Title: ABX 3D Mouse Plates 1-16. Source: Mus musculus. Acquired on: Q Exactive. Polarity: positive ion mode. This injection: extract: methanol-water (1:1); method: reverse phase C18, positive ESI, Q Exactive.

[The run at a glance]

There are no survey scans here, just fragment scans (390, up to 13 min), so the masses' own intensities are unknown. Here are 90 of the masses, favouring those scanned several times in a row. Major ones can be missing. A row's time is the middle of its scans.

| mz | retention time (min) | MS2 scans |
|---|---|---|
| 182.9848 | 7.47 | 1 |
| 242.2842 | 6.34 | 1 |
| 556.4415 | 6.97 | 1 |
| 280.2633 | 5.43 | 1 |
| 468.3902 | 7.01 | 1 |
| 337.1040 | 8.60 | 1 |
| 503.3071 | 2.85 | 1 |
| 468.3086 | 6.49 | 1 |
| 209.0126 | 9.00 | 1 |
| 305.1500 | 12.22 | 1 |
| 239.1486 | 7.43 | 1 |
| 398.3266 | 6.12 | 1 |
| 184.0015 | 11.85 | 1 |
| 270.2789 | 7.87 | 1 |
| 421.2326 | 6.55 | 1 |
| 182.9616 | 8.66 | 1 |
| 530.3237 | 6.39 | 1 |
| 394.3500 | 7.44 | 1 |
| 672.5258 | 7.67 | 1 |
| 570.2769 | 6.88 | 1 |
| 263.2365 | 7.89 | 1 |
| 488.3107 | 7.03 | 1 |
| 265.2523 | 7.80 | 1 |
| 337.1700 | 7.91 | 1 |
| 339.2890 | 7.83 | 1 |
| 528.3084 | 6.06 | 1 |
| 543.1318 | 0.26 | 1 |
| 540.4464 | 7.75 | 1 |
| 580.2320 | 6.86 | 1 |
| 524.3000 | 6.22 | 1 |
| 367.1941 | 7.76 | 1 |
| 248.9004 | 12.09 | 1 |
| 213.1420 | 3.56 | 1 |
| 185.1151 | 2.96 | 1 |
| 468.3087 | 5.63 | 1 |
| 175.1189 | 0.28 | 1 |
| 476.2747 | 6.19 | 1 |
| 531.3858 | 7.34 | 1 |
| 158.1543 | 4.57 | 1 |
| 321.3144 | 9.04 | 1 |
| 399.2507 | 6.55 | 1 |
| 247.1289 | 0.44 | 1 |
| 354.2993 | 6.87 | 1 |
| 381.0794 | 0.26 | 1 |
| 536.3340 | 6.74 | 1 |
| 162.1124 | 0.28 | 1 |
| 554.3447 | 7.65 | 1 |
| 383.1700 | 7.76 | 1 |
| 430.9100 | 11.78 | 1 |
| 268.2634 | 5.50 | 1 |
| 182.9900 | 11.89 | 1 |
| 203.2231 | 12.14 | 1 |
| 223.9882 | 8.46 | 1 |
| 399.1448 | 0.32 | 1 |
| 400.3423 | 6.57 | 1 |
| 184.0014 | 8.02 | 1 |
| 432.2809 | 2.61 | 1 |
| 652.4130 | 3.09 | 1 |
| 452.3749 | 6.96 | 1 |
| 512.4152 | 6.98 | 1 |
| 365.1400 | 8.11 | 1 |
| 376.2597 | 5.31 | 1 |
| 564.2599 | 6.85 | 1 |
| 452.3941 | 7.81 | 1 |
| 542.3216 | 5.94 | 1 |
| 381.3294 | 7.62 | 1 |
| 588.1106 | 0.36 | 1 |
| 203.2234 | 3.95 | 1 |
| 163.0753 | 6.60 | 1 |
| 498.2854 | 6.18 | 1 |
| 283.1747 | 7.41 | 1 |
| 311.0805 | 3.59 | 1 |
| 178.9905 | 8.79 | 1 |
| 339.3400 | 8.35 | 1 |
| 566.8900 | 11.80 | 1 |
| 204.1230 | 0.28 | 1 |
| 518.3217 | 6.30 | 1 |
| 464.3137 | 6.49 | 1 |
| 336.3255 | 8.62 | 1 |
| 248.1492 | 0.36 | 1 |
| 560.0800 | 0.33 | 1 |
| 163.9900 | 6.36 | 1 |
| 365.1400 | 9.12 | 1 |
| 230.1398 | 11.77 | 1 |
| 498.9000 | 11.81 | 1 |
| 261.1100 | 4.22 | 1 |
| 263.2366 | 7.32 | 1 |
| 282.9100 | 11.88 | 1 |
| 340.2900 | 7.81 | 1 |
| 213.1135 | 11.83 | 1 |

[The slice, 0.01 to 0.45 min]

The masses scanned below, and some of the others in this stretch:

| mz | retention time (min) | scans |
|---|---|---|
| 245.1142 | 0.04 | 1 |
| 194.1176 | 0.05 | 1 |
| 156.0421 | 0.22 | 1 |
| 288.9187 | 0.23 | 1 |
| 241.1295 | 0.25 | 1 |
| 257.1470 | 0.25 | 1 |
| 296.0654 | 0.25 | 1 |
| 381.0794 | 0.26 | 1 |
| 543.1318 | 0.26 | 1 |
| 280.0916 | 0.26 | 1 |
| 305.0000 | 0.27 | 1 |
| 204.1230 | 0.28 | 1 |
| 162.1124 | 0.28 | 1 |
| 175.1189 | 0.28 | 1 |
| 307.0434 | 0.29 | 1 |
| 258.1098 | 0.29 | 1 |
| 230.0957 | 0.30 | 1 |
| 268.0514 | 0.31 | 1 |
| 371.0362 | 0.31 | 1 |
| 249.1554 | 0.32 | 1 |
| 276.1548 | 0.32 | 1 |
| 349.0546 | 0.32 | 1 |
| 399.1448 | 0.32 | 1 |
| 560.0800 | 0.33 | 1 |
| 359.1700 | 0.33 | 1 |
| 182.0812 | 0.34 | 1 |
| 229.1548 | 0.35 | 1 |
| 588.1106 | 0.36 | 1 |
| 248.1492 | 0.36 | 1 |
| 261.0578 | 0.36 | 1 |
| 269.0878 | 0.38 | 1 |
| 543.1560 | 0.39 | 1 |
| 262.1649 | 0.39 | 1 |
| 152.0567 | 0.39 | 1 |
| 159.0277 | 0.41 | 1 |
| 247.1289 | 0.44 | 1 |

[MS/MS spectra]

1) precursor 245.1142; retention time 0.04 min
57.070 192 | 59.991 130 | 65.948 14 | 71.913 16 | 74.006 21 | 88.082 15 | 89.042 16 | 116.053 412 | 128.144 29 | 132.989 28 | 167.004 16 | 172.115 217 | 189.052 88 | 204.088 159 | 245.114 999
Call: Best ion formula, uncertain: C11H21N2S2+. Estimated probability 0.84.
Annotated peaks: 57.070: C4H9+; 59.991: CH2NS+; 74.006: C2H4NS+; 116.053: C5H10NS+; 128.144: C8H18N+; 132.989: C3H5N2S2+; 172.115: C9H18NS+ (loss of C2H3NS); 189.052: C7H13N2S2+ (loss of C4H8); 204.088: C9H18NS2+ (loss of C2H3N); 245.114: C11H21N2S2+ precursor

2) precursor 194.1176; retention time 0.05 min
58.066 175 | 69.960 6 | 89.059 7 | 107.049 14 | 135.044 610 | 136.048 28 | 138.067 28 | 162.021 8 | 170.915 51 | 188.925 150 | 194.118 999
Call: Tentatively (4-carboxyphenyl)methyl-trimethylazanium, C[N+](C)(C)Cc1ccc(C(=O)O)cc1 or a related isomer (C11H16NO2, [M]+). Estimated probability 0.51. Class: Benzene and substituted derivatives.
Ranked candidates for C11H16NO2 [M]+: (4-carboxyphenyl)methyl-trimethylazanium, C[N+](C)(C)Cc1ccc(C(=O)O)cc1 0.39; (3-carboxyphenyl)methyl-trimethylazanium, C[N+](C)(C)Cc1cccc(C(=O)O)c1 0.03; something else 0.58
Annotated peaks: 58.066: C3H8N+; 135.044: C8H7O2+ (loss of C3H9N); 194.118: C11H16NO2+ precursor

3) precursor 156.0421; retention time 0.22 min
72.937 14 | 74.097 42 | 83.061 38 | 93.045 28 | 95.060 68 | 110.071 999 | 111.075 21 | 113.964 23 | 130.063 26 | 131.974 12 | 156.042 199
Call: Likely inorganic or metal-containing ion. A better scan would help confirm this. Estimated probability 0.76.

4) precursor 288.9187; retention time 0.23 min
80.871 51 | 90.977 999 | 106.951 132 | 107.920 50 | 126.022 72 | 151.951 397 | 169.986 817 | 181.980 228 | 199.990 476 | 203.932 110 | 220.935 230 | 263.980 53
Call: Likely inorganic or metal-containing ion. Estimated probability 0.80.

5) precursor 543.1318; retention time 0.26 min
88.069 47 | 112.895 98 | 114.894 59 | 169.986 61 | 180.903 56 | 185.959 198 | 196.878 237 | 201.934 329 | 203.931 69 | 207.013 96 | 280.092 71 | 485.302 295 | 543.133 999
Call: Composition C21H28NaO15+; not identified further. A better scan would help confirm this. Much of the strong signal is not assigned to this ion.

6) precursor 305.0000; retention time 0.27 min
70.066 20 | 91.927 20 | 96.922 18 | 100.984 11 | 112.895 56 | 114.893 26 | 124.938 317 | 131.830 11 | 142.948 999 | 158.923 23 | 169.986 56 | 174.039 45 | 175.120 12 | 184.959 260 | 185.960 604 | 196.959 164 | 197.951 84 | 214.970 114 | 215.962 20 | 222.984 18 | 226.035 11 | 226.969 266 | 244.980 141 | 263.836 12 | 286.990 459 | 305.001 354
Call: Likely inorganic or metal-containing ion. Estimated probability 0.80.

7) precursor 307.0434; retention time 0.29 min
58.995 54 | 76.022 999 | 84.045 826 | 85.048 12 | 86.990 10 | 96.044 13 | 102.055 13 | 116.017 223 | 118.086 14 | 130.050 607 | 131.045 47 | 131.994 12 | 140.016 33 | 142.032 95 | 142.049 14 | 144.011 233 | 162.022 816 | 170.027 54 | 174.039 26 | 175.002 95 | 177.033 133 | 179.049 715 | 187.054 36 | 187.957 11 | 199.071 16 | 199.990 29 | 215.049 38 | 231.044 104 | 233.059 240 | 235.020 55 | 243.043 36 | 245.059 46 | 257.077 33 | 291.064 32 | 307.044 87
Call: Small ions: 130.050 C5H8NO3+, 84.045 C4H6NO+. Often a marker: 84.045 (glutamate or glutamine fragment); isomers are possible.

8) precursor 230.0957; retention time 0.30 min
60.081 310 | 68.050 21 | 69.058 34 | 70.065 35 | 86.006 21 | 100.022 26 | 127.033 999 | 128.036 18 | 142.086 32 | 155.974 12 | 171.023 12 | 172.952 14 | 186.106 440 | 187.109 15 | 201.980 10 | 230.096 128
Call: Level 2: Ergothioneine | C9H15N3O2S | [M+H]+ | C[N+](C)(C)C(Cc1c[nH]c(=S)[nH]1)C(=O)[O-]. Belongs to Organic acids and derivatives > Carboxylic acids and derivatives.
Annotated peaks: 60.081: C3H10N+ protonated trimethylamine; 68.050: C4H6N+; 86.006: C3H4NS+; 100.022: C4H6NS+; 127.033: C5H7N2S+; 171.023: C6H7N2O2S+ (loss of C3H9N); 186.106: C8H16N3S+ (loss of CO2); 230.096: C9H16N3O2S+ precursor

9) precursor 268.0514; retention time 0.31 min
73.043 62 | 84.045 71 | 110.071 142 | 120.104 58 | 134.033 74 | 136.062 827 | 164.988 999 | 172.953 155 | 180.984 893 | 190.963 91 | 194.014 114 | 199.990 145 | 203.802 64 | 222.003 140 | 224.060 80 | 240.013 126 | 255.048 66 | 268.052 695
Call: Comes out with scan 8, and together they fit one molecule, C9H15N3O2S, as [M+H]+ there and [M+K]+ here. [M+K]+ of C9H15N3O2S, probably Ergothioneine, C[N+](C)(C)C(Cc1cnc([S-])[nH]1)C(=O)O. Estimated probability 0.72. Class: Carboxylic acids and derivatives. Another ion of the same compound would help confirm this.
Annotated peaks: 84.045: C4H6NO+; 110.071: C5H8N3+ histidine immonium; 164.988: C5H6KN2S+; 180.984: C5H6KN2OS+ (loss of C4H9NO); 194.014: C6H9KN3S+ (loss of C3H6O2); 199.990: C4H7KN3O2S+ (loss of C5H8); 268.052: C9H15KN3O2S+ precursor

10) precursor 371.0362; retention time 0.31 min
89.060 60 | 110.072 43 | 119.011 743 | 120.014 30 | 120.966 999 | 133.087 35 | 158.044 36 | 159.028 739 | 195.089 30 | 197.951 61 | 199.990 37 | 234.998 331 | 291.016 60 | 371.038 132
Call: [M+Na]+ of C10H13N4O8P, probably Inosine-5'-monophosphate, O=c1nc[nH]c2c1ncn2C1OC(COP(=O)(O)O)C(O)C1O. Estimated probability 0.73. Class: Purine nucleotides.
Ranked candidates for C10H13N4O8P [M+Na]+: Inosine-5'-monophosphate, O=c1nc[nH]c2c1ncn2C1OC(COP(=O)(O)O)C(O)C1O 0.73; something else 0.27
Annotated peaks: 89.060: C4H9O2+; 110.072: C5H8N3+; 119.011: C5H4NaO2+; 159.028: C5H4N4NaO+; 371.038: C10H13N4NaO8P+ precursor

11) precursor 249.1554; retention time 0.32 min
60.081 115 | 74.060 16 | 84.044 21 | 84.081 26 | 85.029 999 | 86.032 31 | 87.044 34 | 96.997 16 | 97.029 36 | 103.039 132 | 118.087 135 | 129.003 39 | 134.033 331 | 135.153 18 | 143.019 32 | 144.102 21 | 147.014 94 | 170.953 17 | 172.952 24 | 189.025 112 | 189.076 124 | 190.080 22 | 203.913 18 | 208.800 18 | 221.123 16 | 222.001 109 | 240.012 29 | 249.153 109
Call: Small ions: 118.087 C5H12NO2+, 60.081 C3H10N+.

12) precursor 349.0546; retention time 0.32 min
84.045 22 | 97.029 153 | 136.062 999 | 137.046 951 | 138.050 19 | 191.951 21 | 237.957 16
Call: Comes out with scan 10, and together they fit one molecule, C10H13N4O8P, as [M+Na]+ there and [M+H]+ here. [M+H]+ of C10H13N4O8P; best candidate, uncertain: Inosine-5'-monophosphate, O=c1nc[nH]c2c1ncn2C1OC(COP(=O)(O)O)C(O)C1O. Estimated probability 0.67. Class: Purine nucleotides.
Ranked candidates for C10H13N4O8P [M+H]+: Inosine-5'-monophosphate, O=c1nc[nH]c2c1ncn2C1OC(COP(=O)(O)O)C(O)C1O 0.67; something else 0.33
Annotated peaks: 97.029: C5H5O2+; 137.046: C5H5N4O+

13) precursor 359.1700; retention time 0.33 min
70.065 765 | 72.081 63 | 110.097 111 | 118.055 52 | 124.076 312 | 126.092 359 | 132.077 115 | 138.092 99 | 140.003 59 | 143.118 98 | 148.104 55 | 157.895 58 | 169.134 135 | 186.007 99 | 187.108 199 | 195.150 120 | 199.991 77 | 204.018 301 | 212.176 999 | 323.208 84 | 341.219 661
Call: Small ions: 138.092 C8H12NO+, 126.092 C7H12NO+, 110.097 C7H12N+, 72.081 C4H10N+, 70.065 C4H8N+. Often a marker: 70.065 (proline immonium); isomers are possible.

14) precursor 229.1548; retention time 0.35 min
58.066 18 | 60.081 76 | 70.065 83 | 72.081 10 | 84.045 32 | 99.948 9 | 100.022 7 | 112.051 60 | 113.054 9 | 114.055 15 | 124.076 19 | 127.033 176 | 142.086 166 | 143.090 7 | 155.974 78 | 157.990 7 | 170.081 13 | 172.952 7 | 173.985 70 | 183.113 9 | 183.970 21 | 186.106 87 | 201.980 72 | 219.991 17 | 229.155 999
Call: Composition C11H21N2O3+; not identified further. A better scan would help confirm this.

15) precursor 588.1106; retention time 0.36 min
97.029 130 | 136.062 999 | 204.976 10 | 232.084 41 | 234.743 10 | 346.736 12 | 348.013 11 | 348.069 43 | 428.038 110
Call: [M+H]+ of C17H27N5O14P2; probably CCOC1OC(COP(=O)(O)OP(=O)(O)OCC2OC(n3cnc4c(N)ncnc43)C(O)C2O)C(O)C1O or a near isomer. Estimated probability 0.70. Class: Purine nucleotides.
Annotated peaks: 97.029: C5H5O2+; 136.062: C5H6N5+

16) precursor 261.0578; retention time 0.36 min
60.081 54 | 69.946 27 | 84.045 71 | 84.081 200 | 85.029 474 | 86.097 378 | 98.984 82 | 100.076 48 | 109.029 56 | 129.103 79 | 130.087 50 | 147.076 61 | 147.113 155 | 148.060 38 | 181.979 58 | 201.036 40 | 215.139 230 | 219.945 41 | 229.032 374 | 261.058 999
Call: Neutral losses: CH4O to 229.032. Small ions: 109.029 C6H5O2+, 85.029 C4H5O2+, 84.045 C4H6NO+, 60.081 C3H10N+. Often a marker: 85.029 (the acylcarnitine marker), 84.045 (glutamate or glutamine fragment); isomers are possible.

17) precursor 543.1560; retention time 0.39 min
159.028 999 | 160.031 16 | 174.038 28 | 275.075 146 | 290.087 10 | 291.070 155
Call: Best ion formula, uncertain: C19H26N8O9P+. What was isolated is the M+2 isotope of that ion. Estimated probability 0.54.

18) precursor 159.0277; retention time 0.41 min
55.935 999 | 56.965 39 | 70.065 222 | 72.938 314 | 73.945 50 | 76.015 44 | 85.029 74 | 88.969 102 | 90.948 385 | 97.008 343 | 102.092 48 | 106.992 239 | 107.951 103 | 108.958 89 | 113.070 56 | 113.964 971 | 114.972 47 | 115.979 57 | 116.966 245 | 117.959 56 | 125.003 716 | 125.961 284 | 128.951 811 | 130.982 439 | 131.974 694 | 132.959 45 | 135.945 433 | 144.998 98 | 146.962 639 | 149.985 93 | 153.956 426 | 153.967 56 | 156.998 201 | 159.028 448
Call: Likely inorganic or metal-containing ion. A better scan would help confirm this. Estimated probability 0.78.

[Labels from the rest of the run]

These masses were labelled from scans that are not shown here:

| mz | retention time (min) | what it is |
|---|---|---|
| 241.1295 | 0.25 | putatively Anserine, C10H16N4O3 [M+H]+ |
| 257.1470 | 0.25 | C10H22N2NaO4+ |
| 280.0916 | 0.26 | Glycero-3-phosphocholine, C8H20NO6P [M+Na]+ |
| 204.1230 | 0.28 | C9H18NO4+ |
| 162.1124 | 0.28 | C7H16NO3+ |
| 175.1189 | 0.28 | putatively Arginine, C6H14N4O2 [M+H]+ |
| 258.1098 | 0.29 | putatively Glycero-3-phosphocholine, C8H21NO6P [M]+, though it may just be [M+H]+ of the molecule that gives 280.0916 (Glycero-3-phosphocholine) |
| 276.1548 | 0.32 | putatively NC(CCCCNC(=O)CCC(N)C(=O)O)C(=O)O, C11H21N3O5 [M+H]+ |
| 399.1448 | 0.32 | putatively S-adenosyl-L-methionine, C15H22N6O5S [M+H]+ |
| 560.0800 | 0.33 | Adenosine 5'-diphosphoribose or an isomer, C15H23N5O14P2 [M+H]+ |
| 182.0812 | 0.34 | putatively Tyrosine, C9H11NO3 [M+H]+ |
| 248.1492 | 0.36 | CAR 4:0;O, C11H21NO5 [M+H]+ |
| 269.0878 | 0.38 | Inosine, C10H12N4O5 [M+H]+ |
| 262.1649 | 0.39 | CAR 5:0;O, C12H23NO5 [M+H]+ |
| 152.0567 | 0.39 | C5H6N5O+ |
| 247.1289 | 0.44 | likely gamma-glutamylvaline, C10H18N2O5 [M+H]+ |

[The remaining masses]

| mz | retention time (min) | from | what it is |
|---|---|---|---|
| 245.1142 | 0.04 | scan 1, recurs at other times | tentatively C11H21N2S2+ (perhaps background, or a peak's tail) |
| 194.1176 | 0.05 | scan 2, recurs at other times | tentatively (4-carboxyphenyl)methyl-trimethylazanium or an isomer, C11H16NO2 [M]+, usually a lab contaminant (perhaps background, or a peak's tail) |
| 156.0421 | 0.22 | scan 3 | probably an inorganic or metal-containing ion |
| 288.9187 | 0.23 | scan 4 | probably an inorganic or metal-containing ion |
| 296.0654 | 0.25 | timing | probably [M+K]+ of the molecule that gives 280.0916 (Glycero-3-phosphocholine) |
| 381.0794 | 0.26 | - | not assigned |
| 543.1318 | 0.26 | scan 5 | probably C21H28NaO15+ (the spectrum may be mixed) |
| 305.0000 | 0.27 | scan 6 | probably an inorganic or metal-containing ion |
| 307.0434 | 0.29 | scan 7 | not assigned |
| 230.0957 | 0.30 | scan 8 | putatively Ergothioneine, C9H15N3O2S [M+H]+ |
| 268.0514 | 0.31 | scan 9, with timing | probably [M+K]+ of the molecule that gives 230.0957 (putatively Ergothioneine) |
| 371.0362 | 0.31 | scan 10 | likely Inosine-5'-monophosphate, C10H13N4O8P [M+Na]+ |
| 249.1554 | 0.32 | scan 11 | not assigned |
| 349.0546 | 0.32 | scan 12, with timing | probably [M+H]+ of the molecule that gives 371.0362 (likely Inosine-5'-monophosphate) |
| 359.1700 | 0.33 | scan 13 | not assigned |
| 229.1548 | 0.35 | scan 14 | probably C11H21N2O3+ |
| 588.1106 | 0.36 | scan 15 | likely CCOC1OC(COP(=O)(O)OP(=O)(O)OCC2OC(n3cnc4c(N)ncnc43)C(O)C2O)C(O)C1O or an isomer, C17H27N5O14P2 [M+H]+ |
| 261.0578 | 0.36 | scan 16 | not assigned |
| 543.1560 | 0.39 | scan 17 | perhaps an isotope peak of C19H26N8O9P+ |
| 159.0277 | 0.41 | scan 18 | probably an inorganic or metal-containing ion |

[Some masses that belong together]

- At 0.26 min, 2 masses probably come from one molecule, Glycero-3-phosphocholine (C8H20NO6P): 280.0916 [M+Na]+ and 296.0654 [M+K]+.
- At 0.30 min, 2 masses probably come from one molecule, putatively Ergothioneine (C9H15N3O2S): 230.0957 [M+H]+ and 268.0514 [M+K]+.
- At 0.31 min, 2 masses probably come from one molecule, likely Inosine-5'-monophosphate (C10H13N4O8P): 371.0362 [M+Na]+ and 349.0546 [M+H]+.